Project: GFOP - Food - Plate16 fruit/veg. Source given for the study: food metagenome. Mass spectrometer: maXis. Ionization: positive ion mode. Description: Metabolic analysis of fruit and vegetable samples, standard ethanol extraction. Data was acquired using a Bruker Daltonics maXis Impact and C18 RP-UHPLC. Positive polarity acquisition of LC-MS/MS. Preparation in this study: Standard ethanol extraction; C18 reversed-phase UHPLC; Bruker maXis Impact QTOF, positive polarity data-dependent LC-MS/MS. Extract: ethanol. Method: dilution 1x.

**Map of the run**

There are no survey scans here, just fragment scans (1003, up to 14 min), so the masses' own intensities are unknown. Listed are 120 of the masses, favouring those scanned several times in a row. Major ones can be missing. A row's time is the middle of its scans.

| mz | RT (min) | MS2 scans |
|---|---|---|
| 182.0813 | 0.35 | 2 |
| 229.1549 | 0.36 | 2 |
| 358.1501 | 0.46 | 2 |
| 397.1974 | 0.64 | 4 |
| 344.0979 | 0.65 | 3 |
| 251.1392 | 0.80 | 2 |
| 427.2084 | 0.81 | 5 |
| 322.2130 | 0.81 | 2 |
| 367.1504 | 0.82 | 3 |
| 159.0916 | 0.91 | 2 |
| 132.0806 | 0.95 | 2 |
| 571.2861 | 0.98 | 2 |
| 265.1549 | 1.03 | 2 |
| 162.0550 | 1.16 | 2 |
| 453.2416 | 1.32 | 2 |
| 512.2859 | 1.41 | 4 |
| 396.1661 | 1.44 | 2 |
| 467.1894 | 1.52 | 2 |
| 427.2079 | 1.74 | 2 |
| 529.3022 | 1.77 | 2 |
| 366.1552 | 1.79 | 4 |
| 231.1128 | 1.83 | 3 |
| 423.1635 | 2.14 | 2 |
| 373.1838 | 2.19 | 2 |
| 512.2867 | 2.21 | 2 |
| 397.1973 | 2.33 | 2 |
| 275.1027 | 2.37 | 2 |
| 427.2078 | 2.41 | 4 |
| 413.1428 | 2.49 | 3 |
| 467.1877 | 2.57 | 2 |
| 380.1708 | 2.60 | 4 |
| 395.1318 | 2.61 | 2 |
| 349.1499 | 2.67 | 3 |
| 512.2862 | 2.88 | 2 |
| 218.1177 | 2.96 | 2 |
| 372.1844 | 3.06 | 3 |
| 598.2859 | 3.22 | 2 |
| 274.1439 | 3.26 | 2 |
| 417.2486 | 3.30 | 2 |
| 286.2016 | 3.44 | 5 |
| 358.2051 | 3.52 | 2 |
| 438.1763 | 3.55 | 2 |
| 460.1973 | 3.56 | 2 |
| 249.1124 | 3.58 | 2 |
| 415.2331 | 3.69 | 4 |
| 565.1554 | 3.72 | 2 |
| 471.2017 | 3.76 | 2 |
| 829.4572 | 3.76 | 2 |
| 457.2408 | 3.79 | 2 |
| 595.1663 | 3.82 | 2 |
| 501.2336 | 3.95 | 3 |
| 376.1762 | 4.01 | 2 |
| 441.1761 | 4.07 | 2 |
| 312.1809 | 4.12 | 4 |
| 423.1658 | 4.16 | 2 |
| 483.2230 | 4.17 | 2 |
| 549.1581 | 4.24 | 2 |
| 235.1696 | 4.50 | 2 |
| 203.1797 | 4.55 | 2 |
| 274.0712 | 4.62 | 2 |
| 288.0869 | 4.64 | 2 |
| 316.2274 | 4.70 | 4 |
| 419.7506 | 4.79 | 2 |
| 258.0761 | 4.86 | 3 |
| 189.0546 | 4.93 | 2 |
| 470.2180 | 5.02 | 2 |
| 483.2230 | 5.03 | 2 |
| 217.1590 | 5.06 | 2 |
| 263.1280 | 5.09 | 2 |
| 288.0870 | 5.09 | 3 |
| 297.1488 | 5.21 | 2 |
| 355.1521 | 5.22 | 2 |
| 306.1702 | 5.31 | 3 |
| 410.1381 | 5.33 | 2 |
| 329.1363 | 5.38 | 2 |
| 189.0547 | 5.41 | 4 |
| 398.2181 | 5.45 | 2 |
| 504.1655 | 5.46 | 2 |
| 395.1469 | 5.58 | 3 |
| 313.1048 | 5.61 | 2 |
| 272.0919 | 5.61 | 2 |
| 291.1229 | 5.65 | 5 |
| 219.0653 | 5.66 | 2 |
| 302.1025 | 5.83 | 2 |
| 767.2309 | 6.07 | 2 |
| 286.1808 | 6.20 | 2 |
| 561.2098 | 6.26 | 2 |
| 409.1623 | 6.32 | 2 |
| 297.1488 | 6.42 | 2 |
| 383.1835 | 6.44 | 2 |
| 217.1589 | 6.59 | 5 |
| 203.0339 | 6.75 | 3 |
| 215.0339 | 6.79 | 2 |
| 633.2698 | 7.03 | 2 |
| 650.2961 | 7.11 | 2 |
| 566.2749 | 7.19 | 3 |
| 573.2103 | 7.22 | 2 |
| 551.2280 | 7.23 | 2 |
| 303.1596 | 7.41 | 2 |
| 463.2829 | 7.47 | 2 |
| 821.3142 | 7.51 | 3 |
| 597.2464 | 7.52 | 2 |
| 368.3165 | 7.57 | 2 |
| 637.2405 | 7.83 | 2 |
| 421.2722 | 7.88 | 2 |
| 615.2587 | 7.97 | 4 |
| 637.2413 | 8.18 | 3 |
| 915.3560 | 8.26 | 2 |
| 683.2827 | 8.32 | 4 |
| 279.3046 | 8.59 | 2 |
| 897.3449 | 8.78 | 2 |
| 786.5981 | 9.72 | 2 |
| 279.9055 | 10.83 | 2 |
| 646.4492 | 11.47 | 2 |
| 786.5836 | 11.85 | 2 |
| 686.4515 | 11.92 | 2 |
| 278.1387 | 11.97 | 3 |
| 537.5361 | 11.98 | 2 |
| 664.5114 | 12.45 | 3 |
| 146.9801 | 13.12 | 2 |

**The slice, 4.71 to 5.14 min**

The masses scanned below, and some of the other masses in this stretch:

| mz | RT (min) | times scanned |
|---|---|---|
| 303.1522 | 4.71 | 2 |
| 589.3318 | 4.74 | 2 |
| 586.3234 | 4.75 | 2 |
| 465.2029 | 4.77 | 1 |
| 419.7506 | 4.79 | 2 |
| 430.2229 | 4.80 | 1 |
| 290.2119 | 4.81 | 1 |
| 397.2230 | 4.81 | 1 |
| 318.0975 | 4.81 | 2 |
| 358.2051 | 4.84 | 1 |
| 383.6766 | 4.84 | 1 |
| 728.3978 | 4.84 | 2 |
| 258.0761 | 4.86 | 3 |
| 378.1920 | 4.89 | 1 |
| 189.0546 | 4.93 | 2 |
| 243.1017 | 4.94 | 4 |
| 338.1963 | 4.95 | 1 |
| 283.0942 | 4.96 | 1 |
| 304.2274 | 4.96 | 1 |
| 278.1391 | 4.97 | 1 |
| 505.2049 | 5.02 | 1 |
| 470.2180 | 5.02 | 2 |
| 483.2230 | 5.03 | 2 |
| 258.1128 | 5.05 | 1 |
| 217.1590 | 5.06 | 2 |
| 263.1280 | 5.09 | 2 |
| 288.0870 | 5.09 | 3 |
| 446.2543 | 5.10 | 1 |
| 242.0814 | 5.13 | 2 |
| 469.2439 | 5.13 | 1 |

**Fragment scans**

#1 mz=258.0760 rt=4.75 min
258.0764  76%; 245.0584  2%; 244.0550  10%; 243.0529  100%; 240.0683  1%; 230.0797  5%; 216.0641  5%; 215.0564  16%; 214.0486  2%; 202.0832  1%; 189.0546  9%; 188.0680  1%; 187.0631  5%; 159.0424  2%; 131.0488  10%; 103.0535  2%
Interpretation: Likely formula C14H11NO4 ([M+H]+, ion C14H12NO4+).
Peak assignments:
  131.0488 = C9H7O+
  189.0546 = C11H9O3+ (C3H3NO lost)
  243.0529 = C13H9NO4+•
  258.0764 = precursor

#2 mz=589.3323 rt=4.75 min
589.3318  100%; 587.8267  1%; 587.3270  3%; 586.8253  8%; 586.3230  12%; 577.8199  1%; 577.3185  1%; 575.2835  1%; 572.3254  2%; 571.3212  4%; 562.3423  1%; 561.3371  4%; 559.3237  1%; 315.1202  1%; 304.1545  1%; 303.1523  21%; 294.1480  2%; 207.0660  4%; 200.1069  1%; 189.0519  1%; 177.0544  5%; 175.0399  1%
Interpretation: Ion formula probably C27H46N6NaO7+.
Peak assignments:
  177.0544 = C10H9O3+
  200.1069 = C13H14NO+
  294.1480 = C19H20NO2+
  303.1523 = C11H24N2NaO6+
  561.3371 = C26H46N6NaO6+ (CO lost)
  571.3212 = C27H44N6NaO6+ (H2O lost)

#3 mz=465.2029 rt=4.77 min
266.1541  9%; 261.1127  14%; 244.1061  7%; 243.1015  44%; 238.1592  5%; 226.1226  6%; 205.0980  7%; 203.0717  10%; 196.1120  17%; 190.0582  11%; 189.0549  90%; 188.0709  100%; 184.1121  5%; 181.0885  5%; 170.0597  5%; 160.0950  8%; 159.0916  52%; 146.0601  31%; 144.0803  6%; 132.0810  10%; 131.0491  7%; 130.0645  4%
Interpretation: Ion formula probably C26H29N2O6+.
Peak assignments:
  130.0645 = C9H8N+
  131.0491 = C9H7O+
  132.0810 = C9H10N+
  144.0803 = C10H10N+
  146.0601 = C9H8NO+
  159.0916 = C10H11N2+
  170.0597 = C11H8NO+
  184.1121 = C13H14N+
  188.0709 = C11H10NO2+
  189.0549 = C11H9O3+
  196.1120 = C14H14N+
  226.1226 = C15H16NO+
  238.1592 = C17H20N+
  243.1015 = C15H15O3+
  261.1127 = C15H17O4+
  266.1541 = C18H20NO+

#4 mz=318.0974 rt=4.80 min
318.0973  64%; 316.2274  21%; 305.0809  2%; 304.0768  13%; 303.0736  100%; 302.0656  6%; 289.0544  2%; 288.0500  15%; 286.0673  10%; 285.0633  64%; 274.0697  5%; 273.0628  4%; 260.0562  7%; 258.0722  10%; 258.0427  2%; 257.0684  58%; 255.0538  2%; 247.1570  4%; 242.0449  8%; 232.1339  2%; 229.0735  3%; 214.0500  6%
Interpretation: Likely formula C16H15NO6 ([M+H]+, ion C16H16NO6+). Likely class: Quinolines and derivatives.
Peak assignments:
  214.0500 = C12H8NO3+
  242.0449 = C13H8NO4+ (C3H8O2 lost)
  257.0684 = C14H11NO4+•
  260.0562 = C13H10NO5+ (C3H6O lost)
  285.0633 = C15H11NO5+•
  288.0500 = C14H10NO6+ (C2H6 lost)
  302.0656 = C15H12NO6+ (CH4 lost)
  303.0736 = C15H13NO6+•
  318.0973 = precursor

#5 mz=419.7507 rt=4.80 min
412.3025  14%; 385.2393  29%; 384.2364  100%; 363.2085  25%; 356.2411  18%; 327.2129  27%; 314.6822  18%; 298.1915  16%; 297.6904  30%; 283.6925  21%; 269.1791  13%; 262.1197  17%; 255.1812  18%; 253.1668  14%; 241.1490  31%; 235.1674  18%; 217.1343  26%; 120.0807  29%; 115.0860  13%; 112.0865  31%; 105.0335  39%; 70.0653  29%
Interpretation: Small ions: 120.0807 C8H10N+, 115.0860 C5H11N2O+, 112.0865 C5H10N3+, 70.0653 C4H8N+. Commonly read as 120.0807 (phenylalanine immonium), 70.0653 (proline immonium), though other structures fit.

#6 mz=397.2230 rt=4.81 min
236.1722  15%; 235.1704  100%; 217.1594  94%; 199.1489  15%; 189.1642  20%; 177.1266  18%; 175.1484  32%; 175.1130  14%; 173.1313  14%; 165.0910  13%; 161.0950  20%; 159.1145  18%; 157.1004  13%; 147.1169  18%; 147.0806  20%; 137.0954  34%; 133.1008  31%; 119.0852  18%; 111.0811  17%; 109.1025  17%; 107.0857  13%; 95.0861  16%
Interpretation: Likely formula C21H32O7 ([M+H]+, ion C21H33O7+).
Peak assignments:
  95.0861 = C7H11+
  107.0857 = C8H11+
  111.0811 = C7H11O+
  119.0852 = C9H11+
  133.1008 = C10H13+
  137.0954 = C9H13O+
  147.0806 = C10H11O+
  147.1169 = C11H15+
  157.1004 = C12H13+
  161.0950 = C11H13O+
  165.0910 = C10H13O2+
  173.1313 = C13H17+
  175.1484 = C13H19+
  177.1266 = C12H17O+
  189.1642 = C14H21+
  199.1489 = C15H19+
  217.1594 = C15H21O+

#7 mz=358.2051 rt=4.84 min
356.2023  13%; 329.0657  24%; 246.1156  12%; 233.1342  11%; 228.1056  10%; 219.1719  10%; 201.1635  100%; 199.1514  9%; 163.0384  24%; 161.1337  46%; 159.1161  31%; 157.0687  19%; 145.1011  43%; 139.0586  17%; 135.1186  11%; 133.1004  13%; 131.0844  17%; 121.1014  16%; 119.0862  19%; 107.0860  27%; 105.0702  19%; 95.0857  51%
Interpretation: Likely formula C18H31NO4S ([M+H]+, ion C18H32NO4S+).
Peak assignments:
  95.0857 = C7H11+
  105.0702 = C8H9+
  107.0860 = C8H11+
  119.0862 = C9H11+
  121.1014 = C9H13+
  131.0844 = C10H11+
  133.1004 = C10H13+
  145.1011 = C11H13+
  157.0687 = C8H13OS+
  159.1161 = C12H15+
  163.0384 = C9H7O3+
  199.1514 = C12H23S+
  201.1635 = C15H21+
  228.1056 = C11H18NO2S+
  246.1156 = C11H20NO3S+

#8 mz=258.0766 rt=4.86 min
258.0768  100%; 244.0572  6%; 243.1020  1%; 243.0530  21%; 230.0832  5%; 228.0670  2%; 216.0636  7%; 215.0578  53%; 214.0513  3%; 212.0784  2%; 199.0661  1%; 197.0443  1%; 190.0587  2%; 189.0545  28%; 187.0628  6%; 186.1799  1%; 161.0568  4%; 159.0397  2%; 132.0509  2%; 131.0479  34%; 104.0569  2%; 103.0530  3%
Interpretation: Likely formula C14H11NO4 ([M+H]+, ion C14H12NO4+). This scan alone may not settle the call.
Peak assignments:
  187.0628 = C11H9NO2+•
  189.0545 = C11H9O3+ (C3H3NO lost)
  215.0578 = C12H9NO3+•
  243.0530 = C13H9NO4+•
  258.0768 = precursor

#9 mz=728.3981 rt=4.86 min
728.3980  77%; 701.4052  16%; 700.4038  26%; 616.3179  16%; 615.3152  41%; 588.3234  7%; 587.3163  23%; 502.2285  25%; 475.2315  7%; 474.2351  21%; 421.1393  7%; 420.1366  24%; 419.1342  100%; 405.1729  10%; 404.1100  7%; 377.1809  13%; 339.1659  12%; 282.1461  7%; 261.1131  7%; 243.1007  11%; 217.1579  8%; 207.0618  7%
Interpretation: Likely formula C36H53N7O9 ([M+H]+, ion C36H54N7O9+). Likely class: Carboxylic acids and derivatives.
Chance of each structure for C36H53N7O9 [M+H]+:
  0.20 CC(C)CC1NC(=O)C(Cc2ccc(O)cc2)NC(=O)CNC(=O)C(CO)NC(=O)C2CCCN2C(=O)C2CCCN2C(=O)C(CC(C)C)NC1=O
  0.05 Citrusin III, CC(C)CC1NC(=O)C2CCCN2C(=O)C(CO)NC(=O)CNC(=O)C(Cc2ccc(O)cc2)NC(=O)C2CCCN2C(=O)C(CC(C)C)NC1=O
  0.75 none of these
Peak assignments:
  217.1579 = C15H21O+
  243.1007 = C15H15O3+
  261.1131 = C16H13N4+
  282.1461 = C14H16N7+
  405.1729 = C14H25N6O8+
  419.1342 = C21H23O9+
  474.2351 = C23H32N5O6+
  475.2315 = C26H35O8+
  502.2285 = C24H32N5O7+
  587.3163 = C29H43N6O7+
  700.4038 = C35H54N7O8+ (CO lost)
  728.3980 = precursor

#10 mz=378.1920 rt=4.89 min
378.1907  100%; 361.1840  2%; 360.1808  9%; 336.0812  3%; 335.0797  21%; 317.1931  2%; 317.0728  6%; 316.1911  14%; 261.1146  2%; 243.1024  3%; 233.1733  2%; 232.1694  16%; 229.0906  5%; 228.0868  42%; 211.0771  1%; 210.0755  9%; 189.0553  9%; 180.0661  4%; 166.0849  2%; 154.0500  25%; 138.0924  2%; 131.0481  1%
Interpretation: Ion formula probably C20H28NO6+.
Peak assignments:
  154.0500 = C7H8NO3+
  180.0661 = C9H10NO3+
  189.0553 = C11H9O3+
  210.0755 = C10H12NO4+
  228.0868 = C10H14NO5+
  232.1694 = C15H22NO+
  316.1911 = C19H26NO3+ (CH2O3 lost)
  360.1808 = C20H26NO5+ (H2O lost)
  378.1907 = precursor

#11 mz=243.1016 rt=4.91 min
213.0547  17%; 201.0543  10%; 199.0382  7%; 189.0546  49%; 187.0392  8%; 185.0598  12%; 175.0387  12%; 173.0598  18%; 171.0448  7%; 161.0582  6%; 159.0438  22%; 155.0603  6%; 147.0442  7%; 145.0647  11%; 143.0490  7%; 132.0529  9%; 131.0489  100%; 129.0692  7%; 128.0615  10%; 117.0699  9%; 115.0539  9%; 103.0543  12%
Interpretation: Composition C15H15O3+; not identified further. Likely class: Coumarins and derivatives.
Peak assignments:
  103.0543 = C8H7+
  115.0539 = C9H7+
  117.0699 = C9H9+
  128.0615 = C10H8+•
  129.0692 = C10H9+
  131.0489 = C9H7O+
  143.0490 = C10H7O+
  145.0647 = C10H9O+ (C5H6O2 lost)
  147.0442 = C9H7O2+ (C6H8O lost)
  159.0438 = C10H7O2+ (C5H8O lost)
  171.0448 = C11H7O2+ (C4H8O lost)
  173.0598 = C11H9O2+ (C4H6O lost)
  175.0387 = C10H7O3+ (C5H8 lost)
  185.0598 = C12H9O2+ (C3H6O lost)
  187.0392 = C11H7O3+ (C4H8 lost)
  189.0546 = C11H9O3+ (C4H6 lost)
  199.0382 = C12H7O3+ (C3H8 lost)
  201.0543 = C12H9O3+ (C3H6 lost)
  213.0547 = C13H9O3+ (C2H6 lost)

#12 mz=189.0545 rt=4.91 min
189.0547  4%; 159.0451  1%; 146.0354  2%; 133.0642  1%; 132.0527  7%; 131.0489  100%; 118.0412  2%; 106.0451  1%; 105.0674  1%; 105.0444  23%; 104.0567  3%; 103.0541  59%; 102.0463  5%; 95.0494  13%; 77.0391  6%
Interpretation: Composition C11H9O3+; not identified further.
Peak assignments:
  77.0391 = C6H5+
  103.0541 = C8H7+ (C3H2O3 lost)
  131.0489 = C9H7O+ (C2H2O2 lost)
  189.0547 = precursor

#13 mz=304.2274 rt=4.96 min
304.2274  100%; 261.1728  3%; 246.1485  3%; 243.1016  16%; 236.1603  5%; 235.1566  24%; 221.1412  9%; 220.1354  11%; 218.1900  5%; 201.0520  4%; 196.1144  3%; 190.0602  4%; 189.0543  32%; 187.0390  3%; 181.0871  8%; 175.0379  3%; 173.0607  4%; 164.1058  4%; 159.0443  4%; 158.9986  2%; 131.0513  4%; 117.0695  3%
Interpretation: Ion formula probably C19H30NO2+.

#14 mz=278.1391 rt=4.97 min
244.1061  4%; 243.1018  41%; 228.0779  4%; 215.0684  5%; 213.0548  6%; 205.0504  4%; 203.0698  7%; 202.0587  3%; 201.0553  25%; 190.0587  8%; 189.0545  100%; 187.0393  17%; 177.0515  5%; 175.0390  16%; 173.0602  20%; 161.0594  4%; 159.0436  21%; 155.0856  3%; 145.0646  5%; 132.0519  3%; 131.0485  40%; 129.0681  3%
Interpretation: Likely formula C15H16O4 ([M+NH4]+, ion C15H20NO4+). Likely class: Coumarins and derivatives.
Chance of each structure for C15H16O4 [M+NH4]+:
  0.14 Isomeranzin, COc1ccc2ccc(=O)oc2c1CC(=O)C(C)C
  0.07 Meranzin, COc1ccc2ccc(=O)oc2c1CC1OC1(C)C
  0.79 none of these
Peak assignments:
  131.0485 = C9H7O+
  145.0646 = C10H9O+
  159.0436 = C10H7O2+
  173.0602 = C11H9O2+
  175.0390 = C10H7O3+
  189.0545 = C11H9O3+ (C4H11NO lost)
  201.0553 = C12H9O3+
  203.0698 = C12H11O3+ (C3H9NO lost)
  243.1018 = C15H15O3+ (H2O + NH3 lost)

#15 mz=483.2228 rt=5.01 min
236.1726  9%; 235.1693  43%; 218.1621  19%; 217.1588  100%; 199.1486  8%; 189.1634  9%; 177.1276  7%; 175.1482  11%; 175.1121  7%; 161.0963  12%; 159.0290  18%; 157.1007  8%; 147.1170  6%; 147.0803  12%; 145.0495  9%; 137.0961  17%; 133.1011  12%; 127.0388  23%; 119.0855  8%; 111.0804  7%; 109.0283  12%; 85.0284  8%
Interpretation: Likely formula C24H34O10 ([M+H]+, ion C24H35O10+). Likely class: Prenol lipids.
Peak assignments:
  85.0284 = C4H5O2+
  109.0283 = C6H5O2+
  111.0804 = C7H11O+
  119.0855 = C9H11+
  127.0388 = C6H7O3+
  133.1011 = C10H13+
  137.0961 = C9H13O+
  145.0495 = C6H9O4+
  147.0803 = C10H11O+
  147.1170 = C11H15+
  157.1007 = C12H13+
  159.0290 = C6H7O5+
  161.0963 = C11H13O+
  175.1121 = C12H15O+
  175.1482 = C13H19+
  177.1276 = C12H17O+
  189.1634 = C14H21+
  199.1486 = C15H19+
  217.1588 = C15H21O+
  235.1693 = C15H23O2+

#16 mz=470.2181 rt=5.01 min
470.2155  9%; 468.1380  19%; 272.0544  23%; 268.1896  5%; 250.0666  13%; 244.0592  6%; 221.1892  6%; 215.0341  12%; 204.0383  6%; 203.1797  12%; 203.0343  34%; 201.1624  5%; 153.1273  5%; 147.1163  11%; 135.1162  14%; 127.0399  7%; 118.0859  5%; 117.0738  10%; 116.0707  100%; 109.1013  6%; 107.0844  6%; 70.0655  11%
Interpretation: Ion formula probably C26H32NO7+.
Peak assignments:
  70.0655 = C4H8N+
  109.1013 = C8H13+
  116.0707 = C5H10NO2+
  118.0859 = C5H12NO2+
  135.1162 = C10H15+
  147.1163 = C11H15+
  153.1273 = C10H17O+
  203.0343 = C11H7O4+
  203.1797 = C15H23+
  215.0341 = C12H7O4+
  221.1892 = C15H25O+
  244.0592 = C13H10NO4+
  268.1896 = C15H26NO3+
  272.0544 = C14H10NO5+
  470.2155 = precursor

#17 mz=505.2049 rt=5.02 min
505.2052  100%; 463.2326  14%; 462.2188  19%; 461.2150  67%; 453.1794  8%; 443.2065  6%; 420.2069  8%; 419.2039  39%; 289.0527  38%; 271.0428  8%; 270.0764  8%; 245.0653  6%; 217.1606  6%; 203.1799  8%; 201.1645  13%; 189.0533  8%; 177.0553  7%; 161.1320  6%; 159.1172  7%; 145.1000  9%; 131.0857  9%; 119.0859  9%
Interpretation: Elutes with scan 15, and together they fit one molecule, C24H34O10, as [M+H]+ there and [M+Na]+ here. The ion is then C24H34NaO10+.
Peak assignments:
  119.0859 = C9H11+
  131.0857 = C10H11+
  159.1172 = C12H15+
  161.1320 = C12H17+
  177.0553 = C10H9O3+
  201.1645 = C15H21+
  203.1799 = C15H23+
  245.0653 = C10H13O7+
  271.0428 = C9H12NaO8+
  289.0527 = C9H14NaO9+
  419.2039 = C21H32NaO7+ (C3H2O3 lost)
  461.2150 = C23H34NaO8+ (CO2 lost)
  505.2052 = precursor

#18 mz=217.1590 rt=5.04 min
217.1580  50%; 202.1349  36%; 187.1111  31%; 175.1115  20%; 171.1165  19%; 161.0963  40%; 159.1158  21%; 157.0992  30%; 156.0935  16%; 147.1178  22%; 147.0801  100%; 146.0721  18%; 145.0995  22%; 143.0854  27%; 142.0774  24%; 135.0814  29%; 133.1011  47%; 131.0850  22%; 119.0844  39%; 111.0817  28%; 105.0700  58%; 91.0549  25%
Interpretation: Composition C15H21O+; not identified further.
Peak assignments:
  91.0549 = C7H7+
  105.0700 = C8H9+
  119.0844 = C9H11+ (C6H10O lost)
  131.0850 = C10H11+ (C5H10O lost)
  133.1011 = C10H13+ (C5H8O lost)
  142.0774 = C11H10+•
  143.0854 = C11H11+ (C4H10O lost)
  146.0721 = C10H10O+•
  147.0801 = C10H11O+ (C5H10 lost)
  156.0935 = C12H12+•
  159.1158 = C12H15+ (C3H6O lost)
  161.0963 = C11H13O+ (C4H8 lost)
  171.1165 = C13H15+ (C2H6O lost)
  175.1115 = C12H15O+ (C3H6 lost)
  187.1111 = C13H15O+ (C2H6 lost)
  202.1349 = C14H18O+•
  217.1580 = precursor

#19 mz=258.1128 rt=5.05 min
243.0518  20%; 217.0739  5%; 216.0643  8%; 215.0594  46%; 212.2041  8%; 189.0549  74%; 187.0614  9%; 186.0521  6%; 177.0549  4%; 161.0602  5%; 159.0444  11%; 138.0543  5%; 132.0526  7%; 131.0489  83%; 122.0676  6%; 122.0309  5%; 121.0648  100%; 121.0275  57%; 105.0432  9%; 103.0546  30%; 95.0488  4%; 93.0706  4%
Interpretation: Composition C15H16NO3+; not identified further.
Peak assignments:
  93.0706 = C7H9+
  95.0488 = C6H7O+
  103.0546 = C8H7+
  121.0275 = C7H5O2+
  121.0648 = C8H9O+
  131.0489 = C9H7O+
  138.0543 = C7H8NO2+
  159.0444 = C10H7O2+ (C5H9NO lost)
  161.0602 = C10H9O2+ (C5H7NO lost)
  177.0549 = C10H9O3+ (C5H7N lost)
  189.0549 = C11H9O3+ (C4H7N lost)

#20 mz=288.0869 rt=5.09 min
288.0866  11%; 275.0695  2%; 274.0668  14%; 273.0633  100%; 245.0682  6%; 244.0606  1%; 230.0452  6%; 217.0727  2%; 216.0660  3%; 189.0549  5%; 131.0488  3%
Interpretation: Likely formula C15H13NO5 ([M+H]+, ion C15H14NO5+).
Peak assignments:
  189.0549 = C11H9O3+ (C4H5NO2 lost)
  230.0452 = C12H8NO4+ (C3H6O lost)
  273.0633 = C14H11NO5+•
  288.0866 = precursor

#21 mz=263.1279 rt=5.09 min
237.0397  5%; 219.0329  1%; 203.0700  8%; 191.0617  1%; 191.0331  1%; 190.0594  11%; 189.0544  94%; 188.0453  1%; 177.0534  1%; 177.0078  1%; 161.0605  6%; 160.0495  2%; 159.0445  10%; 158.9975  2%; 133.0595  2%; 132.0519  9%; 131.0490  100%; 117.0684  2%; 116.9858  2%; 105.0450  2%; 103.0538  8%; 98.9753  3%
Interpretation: Likely formula C15H18O4 ([M+H]+, ion C15H19O4+). Likely class: Coumarins and derivatives.
Chance of each structure for C15H18O4 [M+H]+:
  0.10 Osthol, COc1ccc2ccc(=O)oc2c1CCC(C)(C)O
  0.07 COc1ccc2ccc(=O)oc2c1CC(O)C(C)C (in silico)
  0.83 none of these
Peak assignments:
  103.0538 = C8H7+
  131.0490 = C9H7O+
  159.0445 = C10H7O2+
  161.0605 = C10H9O2+
  189.0544 = C11H9O3+ (C4H10O lost)
  203.0700 = C12H11O3+ (C3H8O lost)

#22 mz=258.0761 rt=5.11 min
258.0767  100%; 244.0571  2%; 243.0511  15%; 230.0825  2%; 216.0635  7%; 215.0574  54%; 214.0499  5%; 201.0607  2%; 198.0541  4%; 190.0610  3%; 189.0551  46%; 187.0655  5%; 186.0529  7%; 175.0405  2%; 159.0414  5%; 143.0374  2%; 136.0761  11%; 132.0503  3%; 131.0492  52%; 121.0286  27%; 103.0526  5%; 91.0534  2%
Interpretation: Composition C14H12NO4+; not identified further.
Peak assignments:
  91.0534 = C7H7+
  121.0286 = C7H5O2+
  131.0492 = C9H7O+
  189.0551 = C11H9O3+ (C3H3NO lost)
  198.0541 = C12H8NO2+ (C2H4O2 lost)
  214.0499 = C12H8NO3+ (C2H4O lost)
  215.0574 = C12H9NO3+•
  258.0767 = precursor

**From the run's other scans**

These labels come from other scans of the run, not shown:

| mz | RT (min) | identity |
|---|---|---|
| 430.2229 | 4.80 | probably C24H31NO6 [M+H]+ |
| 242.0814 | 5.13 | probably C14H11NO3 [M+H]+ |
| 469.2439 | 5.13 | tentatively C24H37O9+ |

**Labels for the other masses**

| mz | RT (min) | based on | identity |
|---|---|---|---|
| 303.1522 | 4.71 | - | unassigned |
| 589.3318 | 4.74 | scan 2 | tentatively C27H46N6NaO7+ |
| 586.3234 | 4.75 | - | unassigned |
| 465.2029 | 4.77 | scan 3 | tentatively C26H29N2O6+ |
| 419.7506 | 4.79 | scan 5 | unassigned |
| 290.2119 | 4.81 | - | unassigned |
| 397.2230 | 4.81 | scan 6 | probably C21H32O7 [M+H]+ |
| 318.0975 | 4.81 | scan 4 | probably C16H15NO6 [M+H]+ |
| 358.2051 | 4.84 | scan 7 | probably C18H31NO4S [M+H]+ |
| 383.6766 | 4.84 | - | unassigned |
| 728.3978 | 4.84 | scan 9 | probably C36H53N7O9 [M+H]+ |
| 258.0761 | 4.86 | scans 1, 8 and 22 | probably C14H11NO4 [M+H]+ |
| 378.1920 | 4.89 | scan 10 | tentatively C20H28NO6+ |
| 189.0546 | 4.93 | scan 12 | C11H9O3+ |
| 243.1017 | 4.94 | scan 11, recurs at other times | C15H15O3+ (perhaps background, or a peak's tail) |
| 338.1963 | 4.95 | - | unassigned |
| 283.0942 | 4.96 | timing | probably [M+Na]+ of the molecule that gives 278.1391 (C15H16O4) |
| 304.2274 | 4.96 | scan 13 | tentatively C19H30NO2+ |
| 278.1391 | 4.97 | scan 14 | probably C15H16O4 [M+NH4]+ |
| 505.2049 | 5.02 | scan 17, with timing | probably [M+Na]+ of the molecule that gives 483.2230 (C24H34O10) |
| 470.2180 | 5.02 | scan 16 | tentatively C26H32NO7+ |
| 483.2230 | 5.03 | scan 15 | probably C24H34O10 [M+H]+ |
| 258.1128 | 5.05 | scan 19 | C15H16NO3+ |
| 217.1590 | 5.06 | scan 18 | C15H21O+ |
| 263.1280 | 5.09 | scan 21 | probably C15H18O4 [M+H]+ |
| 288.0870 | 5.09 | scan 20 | probably C15H13NO5 [M+H]+ |
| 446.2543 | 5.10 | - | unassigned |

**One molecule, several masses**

- At 4.97 min, 2 masses probably come from one molecule, C15H16O4: 278.1391 [M+NH4]+ and 283.0942 [M+Na]+.
- At 5.03 min, 2 masses probably come from one molecule, C24H34O10: 483.2230 [M+H]+ and 505.2049 [M+Na]+.